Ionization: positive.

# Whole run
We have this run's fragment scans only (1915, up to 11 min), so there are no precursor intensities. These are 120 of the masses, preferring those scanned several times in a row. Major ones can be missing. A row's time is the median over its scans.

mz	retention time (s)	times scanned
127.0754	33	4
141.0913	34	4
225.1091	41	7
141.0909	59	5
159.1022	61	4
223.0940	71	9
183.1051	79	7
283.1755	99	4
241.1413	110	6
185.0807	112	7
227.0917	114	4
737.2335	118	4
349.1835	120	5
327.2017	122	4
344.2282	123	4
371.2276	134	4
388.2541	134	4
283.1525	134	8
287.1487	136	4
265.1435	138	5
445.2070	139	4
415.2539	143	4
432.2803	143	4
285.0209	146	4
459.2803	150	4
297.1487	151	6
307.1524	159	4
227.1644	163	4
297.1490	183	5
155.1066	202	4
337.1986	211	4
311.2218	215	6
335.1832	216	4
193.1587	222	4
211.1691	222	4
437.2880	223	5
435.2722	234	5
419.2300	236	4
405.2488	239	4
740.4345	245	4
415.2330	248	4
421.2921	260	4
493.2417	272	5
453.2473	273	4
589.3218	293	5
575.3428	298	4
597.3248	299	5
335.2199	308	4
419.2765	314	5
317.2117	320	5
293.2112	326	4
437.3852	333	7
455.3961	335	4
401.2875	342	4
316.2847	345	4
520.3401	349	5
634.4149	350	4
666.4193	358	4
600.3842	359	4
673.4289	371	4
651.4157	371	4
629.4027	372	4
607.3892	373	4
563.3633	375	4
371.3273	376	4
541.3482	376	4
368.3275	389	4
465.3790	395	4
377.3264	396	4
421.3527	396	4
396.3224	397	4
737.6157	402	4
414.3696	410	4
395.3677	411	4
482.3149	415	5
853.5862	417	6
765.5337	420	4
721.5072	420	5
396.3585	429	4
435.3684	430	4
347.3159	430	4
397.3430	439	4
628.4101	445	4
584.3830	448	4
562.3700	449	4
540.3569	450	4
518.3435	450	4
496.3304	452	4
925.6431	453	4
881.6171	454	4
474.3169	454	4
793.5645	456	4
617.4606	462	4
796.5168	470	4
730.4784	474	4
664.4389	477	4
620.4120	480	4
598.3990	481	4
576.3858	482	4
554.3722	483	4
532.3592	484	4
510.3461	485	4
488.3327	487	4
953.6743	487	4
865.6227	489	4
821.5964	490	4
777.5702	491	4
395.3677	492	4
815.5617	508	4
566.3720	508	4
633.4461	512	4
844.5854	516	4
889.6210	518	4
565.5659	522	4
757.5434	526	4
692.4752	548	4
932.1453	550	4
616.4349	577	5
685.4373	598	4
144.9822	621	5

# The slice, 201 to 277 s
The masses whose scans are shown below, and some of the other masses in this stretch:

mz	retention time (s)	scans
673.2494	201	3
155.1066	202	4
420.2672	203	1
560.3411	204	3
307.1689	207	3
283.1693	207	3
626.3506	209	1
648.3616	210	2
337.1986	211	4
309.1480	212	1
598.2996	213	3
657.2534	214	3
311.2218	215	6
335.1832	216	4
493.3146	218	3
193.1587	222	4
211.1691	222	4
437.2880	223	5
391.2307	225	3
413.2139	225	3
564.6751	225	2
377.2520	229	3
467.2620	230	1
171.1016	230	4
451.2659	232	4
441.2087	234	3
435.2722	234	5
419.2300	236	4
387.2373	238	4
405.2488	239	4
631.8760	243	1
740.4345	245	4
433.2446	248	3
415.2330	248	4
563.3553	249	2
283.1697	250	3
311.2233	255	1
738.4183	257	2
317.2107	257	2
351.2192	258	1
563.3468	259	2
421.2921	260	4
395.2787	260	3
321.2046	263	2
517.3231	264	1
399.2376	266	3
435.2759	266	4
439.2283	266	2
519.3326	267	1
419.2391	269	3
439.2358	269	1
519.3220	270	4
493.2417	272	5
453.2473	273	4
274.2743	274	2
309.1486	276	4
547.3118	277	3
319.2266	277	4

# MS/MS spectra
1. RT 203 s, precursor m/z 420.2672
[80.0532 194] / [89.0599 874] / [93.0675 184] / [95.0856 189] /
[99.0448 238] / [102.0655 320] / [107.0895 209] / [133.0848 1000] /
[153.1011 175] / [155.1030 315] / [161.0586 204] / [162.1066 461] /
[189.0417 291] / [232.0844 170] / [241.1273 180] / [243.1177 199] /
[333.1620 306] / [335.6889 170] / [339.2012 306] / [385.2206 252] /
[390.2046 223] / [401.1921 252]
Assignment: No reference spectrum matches. Formula: undetermined. Fragments with one fitting formula: 102.0655 C3H8N3O+, 95.0856 C7H11+, 89.0599 C4H9O2+. Possible markers: 89.0599 (polyethylene glycol unit).

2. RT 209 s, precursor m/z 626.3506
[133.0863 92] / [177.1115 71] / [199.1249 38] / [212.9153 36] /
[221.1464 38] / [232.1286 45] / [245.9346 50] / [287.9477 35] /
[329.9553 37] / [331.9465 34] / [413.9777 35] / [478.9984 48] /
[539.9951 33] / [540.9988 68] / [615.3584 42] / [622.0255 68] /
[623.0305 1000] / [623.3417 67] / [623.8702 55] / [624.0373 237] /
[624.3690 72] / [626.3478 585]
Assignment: Ion formula probably C30H53NNaO11+. Another ion of the same compound would help confirm this. Much of the strong signal is not assigned to this ion.

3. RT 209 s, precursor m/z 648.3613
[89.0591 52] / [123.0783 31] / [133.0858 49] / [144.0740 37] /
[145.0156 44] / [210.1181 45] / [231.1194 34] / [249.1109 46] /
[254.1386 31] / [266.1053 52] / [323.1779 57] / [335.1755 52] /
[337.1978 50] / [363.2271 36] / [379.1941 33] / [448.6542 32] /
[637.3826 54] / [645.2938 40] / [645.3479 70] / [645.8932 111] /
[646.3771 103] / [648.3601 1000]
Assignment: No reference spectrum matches. Formula: undetermined. Fragments with one fitting formula: 133.0858 C6H13O3+, 89.0591 C4H9O2+. Possible markers: 133.0858 (polyethylene glycol unit), 89.0591 (polyethylene glycol unit).

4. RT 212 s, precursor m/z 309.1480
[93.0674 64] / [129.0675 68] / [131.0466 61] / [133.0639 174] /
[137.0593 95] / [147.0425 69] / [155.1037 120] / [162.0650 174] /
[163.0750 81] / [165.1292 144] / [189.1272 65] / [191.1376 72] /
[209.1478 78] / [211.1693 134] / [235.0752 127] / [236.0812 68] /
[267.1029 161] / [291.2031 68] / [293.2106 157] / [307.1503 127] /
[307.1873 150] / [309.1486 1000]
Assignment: Ion formula probably C20H21O3+.

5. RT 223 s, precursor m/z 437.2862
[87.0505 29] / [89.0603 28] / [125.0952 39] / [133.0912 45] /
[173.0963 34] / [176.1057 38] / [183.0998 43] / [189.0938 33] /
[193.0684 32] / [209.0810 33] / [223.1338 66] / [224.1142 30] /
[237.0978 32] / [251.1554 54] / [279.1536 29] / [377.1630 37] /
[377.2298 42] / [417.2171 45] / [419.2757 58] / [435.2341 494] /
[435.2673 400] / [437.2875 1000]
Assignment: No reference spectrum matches. Formula: undetermined. Precursor loses H2O to 419.2757. Fragments with one fitting formula: 89.0603 C4H9O2+.

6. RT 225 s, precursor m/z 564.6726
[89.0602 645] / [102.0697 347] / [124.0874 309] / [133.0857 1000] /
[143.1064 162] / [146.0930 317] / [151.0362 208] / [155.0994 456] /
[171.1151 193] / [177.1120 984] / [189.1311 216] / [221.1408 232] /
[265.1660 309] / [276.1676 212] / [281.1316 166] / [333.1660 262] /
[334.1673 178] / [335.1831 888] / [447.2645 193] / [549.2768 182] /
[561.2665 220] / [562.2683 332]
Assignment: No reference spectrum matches. Formula: undetermined. Fragments with one fitting formula: 143.1064 C8H15O2+, 133.0857 C6H13O3+, 89.0602 C4H9O2+. Possible markers: 133.0857 (polyethylene glycol unit), 89.0602 (polyethylene glycol unit).

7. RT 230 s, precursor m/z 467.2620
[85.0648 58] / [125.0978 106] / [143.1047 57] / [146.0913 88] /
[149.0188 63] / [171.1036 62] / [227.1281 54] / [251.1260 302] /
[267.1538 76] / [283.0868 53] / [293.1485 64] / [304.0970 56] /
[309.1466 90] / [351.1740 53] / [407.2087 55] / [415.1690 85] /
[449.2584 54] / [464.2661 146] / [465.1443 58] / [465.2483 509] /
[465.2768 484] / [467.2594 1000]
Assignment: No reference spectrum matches. Formula: undetermined. Fragments with one fitting formula: 85.0648 C5H9O+.

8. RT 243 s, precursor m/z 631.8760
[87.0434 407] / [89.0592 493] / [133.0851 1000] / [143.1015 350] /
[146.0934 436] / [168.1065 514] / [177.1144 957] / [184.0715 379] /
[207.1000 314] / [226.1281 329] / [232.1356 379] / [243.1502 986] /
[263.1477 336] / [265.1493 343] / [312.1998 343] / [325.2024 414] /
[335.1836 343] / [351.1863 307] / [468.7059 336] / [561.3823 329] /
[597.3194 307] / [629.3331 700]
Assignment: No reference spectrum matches. Formula: undetermined. Fragments with one fitting formula: 89.0592 C4H9O2+, 87.0434 C4H7O2+. Possible markers: 89.0592 (polyethylene glycol unit).

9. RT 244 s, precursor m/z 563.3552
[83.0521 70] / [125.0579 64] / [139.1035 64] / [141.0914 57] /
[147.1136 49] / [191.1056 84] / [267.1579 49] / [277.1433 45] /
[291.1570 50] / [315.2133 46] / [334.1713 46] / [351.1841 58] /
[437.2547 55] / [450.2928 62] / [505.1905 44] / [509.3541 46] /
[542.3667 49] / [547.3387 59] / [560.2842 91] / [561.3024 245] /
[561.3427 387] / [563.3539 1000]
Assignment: Ion formula probably C30H52NaO8+.

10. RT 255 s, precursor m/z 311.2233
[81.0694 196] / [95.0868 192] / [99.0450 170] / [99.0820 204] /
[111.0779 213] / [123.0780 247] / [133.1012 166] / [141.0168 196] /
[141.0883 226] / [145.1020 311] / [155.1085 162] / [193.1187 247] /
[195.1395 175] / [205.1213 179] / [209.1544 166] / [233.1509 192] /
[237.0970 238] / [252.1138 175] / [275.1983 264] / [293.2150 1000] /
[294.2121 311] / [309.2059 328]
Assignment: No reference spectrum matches. Formula: undetermined. Fragments with one fitting formula: 133.1012 C10H13+, 81.0694 C6H9+.

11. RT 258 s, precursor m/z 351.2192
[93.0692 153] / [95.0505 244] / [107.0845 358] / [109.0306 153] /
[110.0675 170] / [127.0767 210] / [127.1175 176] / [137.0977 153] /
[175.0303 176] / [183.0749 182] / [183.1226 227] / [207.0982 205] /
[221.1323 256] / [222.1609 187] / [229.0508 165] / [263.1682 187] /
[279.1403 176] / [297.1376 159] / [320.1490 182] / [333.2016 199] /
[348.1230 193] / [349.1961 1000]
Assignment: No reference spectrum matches. Formula: undetermined. Fragments with one fitting formula: 93.0692 C7H9+.

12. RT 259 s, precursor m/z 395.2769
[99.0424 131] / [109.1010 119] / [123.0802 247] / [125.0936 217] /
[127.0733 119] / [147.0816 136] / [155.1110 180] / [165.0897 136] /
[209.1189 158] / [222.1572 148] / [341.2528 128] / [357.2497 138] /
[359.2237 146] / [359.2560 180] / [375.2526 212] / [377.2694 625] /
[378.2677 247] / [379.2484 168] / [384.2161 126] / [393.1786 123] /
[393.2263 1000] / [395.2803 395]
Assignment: Ion formula C23H39O5+; adduct and structure open. This scan alone may not settle the call. Much of the strong signal is not assigned to this ion.

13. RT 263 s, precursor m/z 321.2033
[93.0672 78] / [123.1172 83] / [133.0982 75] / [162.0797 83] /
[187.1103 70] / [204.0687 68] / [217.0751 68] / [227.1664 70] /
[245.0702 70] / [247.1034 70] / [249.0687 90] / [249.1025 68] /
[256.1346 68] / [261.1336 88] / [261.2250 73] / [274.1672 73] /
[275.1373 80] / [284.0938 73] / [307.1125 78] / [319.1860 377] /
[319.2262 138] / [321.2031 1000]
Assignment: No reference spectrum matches. Formula: undetermined. Fragments with one fitting formula: 123.1172 C9H15+.

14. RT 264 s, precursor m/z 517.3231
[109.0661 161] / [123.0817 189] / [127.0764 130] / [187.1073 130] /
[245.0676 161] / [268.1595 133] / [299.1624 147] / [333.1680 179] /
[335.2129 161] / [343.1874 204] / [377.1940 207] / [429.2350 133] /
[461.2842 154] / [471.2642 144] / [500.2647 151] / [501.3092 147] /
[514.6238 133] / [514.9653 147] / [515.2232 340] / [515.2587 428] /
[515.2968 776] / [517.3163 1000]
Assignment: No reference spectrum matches. Formula: undetermined.

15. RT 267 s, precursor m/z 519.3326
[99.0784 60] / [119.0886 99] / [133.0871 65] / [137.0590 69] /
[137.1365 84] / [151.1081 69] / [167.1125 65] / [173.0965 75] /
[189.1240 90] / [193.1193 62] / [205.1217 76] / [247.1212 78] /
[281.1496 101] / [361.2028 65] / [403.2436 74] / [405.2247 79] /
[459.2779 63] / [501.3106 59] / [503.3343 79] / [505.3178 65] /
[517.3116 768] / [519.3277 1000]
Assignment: Ion formula probably C30H47O7+. This scan alone may not settle the call.

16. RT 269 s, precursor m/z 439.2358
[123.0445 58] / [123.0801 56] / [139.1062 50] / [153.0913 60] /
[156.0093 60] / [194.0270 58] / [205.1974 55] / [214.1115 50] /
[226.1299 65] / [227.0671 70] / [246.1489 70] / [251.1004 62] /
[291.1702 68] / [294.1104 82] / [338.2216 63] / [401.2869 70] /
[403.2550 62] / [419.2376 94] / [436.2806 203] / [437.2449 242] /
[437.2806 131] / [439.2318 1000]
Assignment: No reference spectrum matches. Formula: undetermined. Fragments with one fitting formula: 153.0913 C9H13O2+, 123.0801 C8H11O+, 123.0445 C7H7O2+.

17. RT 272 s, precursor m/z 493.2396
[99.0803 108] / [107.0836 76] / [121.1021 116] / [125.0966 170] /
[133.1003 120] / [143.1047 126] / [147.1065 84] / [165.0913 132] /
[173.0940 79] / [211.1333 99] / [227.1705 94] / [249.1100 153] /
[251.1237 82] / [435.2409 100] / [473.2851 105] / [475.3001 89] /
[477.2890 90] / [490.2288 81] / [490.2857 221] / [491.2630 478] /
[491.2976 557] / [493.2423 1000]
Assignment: Ion formula probably C24H38NaO9+. Another ion of the same compound would help confirm this.

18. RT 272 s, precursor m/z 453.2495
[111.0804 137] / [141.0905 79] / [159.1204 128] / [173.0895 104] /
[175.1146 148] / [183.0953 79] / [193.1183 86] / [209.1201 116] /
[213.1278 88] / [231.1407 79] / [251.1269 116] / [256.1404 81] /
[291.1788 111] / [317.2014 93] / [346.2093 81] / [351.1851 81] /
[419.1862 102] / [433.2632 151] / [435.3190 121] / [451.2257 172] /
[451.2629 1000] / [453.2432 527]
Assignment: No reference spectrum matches. Formula: undetermined. Fragments with one fitting formula: 111.0804 C7H11O+.

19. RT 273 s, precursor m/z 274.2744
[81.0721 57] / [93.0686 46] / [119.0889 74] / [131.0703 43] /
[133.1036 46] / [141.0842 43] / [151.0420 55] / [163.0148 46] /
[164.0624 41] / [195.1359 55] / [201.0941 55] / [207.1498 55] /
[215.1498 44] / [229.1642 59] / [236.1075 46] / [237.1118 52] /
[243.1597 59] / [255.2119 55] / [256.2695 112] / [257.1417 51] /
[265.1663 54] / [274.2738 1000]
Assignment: Ion formula C16H36NO2+; adduct and structure open. This scan alone may not settle the call.

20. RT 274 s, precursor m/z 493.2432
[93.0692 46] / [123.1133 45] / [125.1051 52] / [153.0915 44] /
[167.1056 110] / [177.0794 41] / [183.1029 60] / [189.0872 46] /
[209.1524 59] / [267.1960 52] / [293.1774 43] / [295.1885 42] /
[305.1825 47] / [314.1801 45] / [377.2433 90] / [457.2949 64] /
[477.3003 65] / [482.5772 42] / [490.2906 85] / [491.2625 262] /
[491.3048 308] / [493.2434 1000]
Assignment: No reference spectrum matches. Formula: undetermined. Fragments with one fitting formula: 153.0915 C9H13O2+, 93.0692 C7H9+.

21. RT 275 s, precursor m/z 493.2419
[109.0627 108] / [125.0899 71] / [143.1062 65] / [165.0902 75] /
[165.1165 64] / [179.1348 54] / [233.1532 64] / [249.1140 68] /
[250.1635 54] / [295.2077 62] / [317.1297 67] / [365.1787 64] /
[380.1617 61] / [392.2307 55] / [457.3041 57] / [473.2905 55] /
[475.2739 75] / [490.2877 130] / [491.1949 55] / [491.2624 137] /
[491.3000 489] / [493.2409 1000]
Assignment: Ion formula probably C24H38NaO9+. Another ion of the same compound would help confirm this.

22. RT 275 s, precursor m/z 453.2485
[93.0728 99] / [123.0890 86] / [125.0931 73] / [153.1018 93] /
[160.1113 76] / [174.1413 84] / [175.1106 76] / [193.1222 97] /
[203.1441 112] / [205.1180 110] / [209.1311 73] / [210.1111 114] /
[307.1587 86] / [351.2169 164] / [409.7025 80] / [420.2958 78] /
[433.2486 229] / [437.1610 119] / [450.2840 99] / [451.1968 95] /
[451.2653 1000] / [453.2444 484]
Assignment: Ion formula probably C24H37O8+. Another ion of the same compound would help confirm this. Much of the strong signal is not assigned to this ion.

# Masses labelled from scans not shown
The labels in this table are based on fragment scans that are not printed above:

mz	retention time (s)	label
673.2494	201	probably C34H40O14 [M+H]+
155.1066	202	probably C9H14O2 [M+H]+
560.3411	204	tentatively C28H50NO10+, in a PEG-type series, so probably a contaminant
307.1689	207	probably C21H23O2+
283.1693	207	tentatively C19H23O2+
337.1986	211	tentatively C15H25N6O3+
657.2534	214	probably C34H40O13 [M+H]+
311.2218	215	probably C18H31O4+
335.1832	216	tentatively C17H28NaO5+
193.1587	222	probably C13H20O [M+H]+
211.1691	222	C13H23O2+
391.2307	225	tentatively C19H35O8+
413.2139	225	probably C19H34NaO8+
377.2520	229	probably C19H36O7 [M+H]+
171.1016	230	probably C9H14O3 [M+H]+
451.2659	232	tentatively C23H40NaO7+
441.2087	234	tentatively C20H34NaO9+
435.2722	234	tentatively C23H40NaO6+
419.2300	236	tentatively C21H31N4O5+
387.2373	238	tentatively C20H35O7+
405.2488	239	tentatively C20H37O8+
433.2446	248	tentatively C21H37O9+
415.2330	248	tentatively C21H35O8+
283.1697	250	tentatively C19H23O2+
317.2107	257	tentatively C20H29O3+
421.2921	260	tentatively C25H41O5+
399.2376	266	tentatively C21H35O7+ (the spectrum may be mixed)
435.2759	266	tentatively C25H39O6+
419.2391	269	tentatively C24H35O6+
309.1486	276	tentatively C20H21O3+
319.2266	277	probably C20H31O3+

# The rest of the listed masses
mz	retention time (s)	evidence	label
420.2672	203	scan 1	unassigned
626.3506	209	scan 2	tentatively C30H53NNaO11+ (the spectrum may be mixed), in a PEG-type series, so probably a contaminant
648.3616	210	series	likely a PEG-type polymer or detergent, one of a series with steps of C2H4O
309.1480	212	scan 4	tentatively C20H21O3+
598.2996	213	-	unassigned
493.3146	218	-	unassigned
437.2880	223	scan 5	unassigned
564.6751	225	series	likely a PEG-type polymer or detergent, one of a series with steps of C2H4O
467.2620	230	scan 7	unassigned
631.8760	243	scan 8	unassigned
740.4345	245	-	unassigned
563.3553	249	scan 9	tentatively C30H52NaO8+
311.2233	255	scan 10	unassigned
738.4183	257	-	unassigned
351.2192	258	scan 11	unassigned
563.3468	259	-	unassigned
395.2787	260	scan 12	probably C23H39O5+ (the spectrum may be mixed)
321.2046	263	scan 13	unassigned
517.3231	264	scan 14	unassigned
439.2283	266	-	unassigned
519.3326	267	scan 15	tentatively C30H47O7+
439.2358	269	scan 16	unassigned
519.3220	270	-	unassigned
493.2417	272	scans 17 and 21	tentatively C24H38NaO9+
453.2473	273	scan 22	tentatively C24H37O8+ (the spectrum may be mixed)
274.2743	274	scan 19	probably C16H36NO2+
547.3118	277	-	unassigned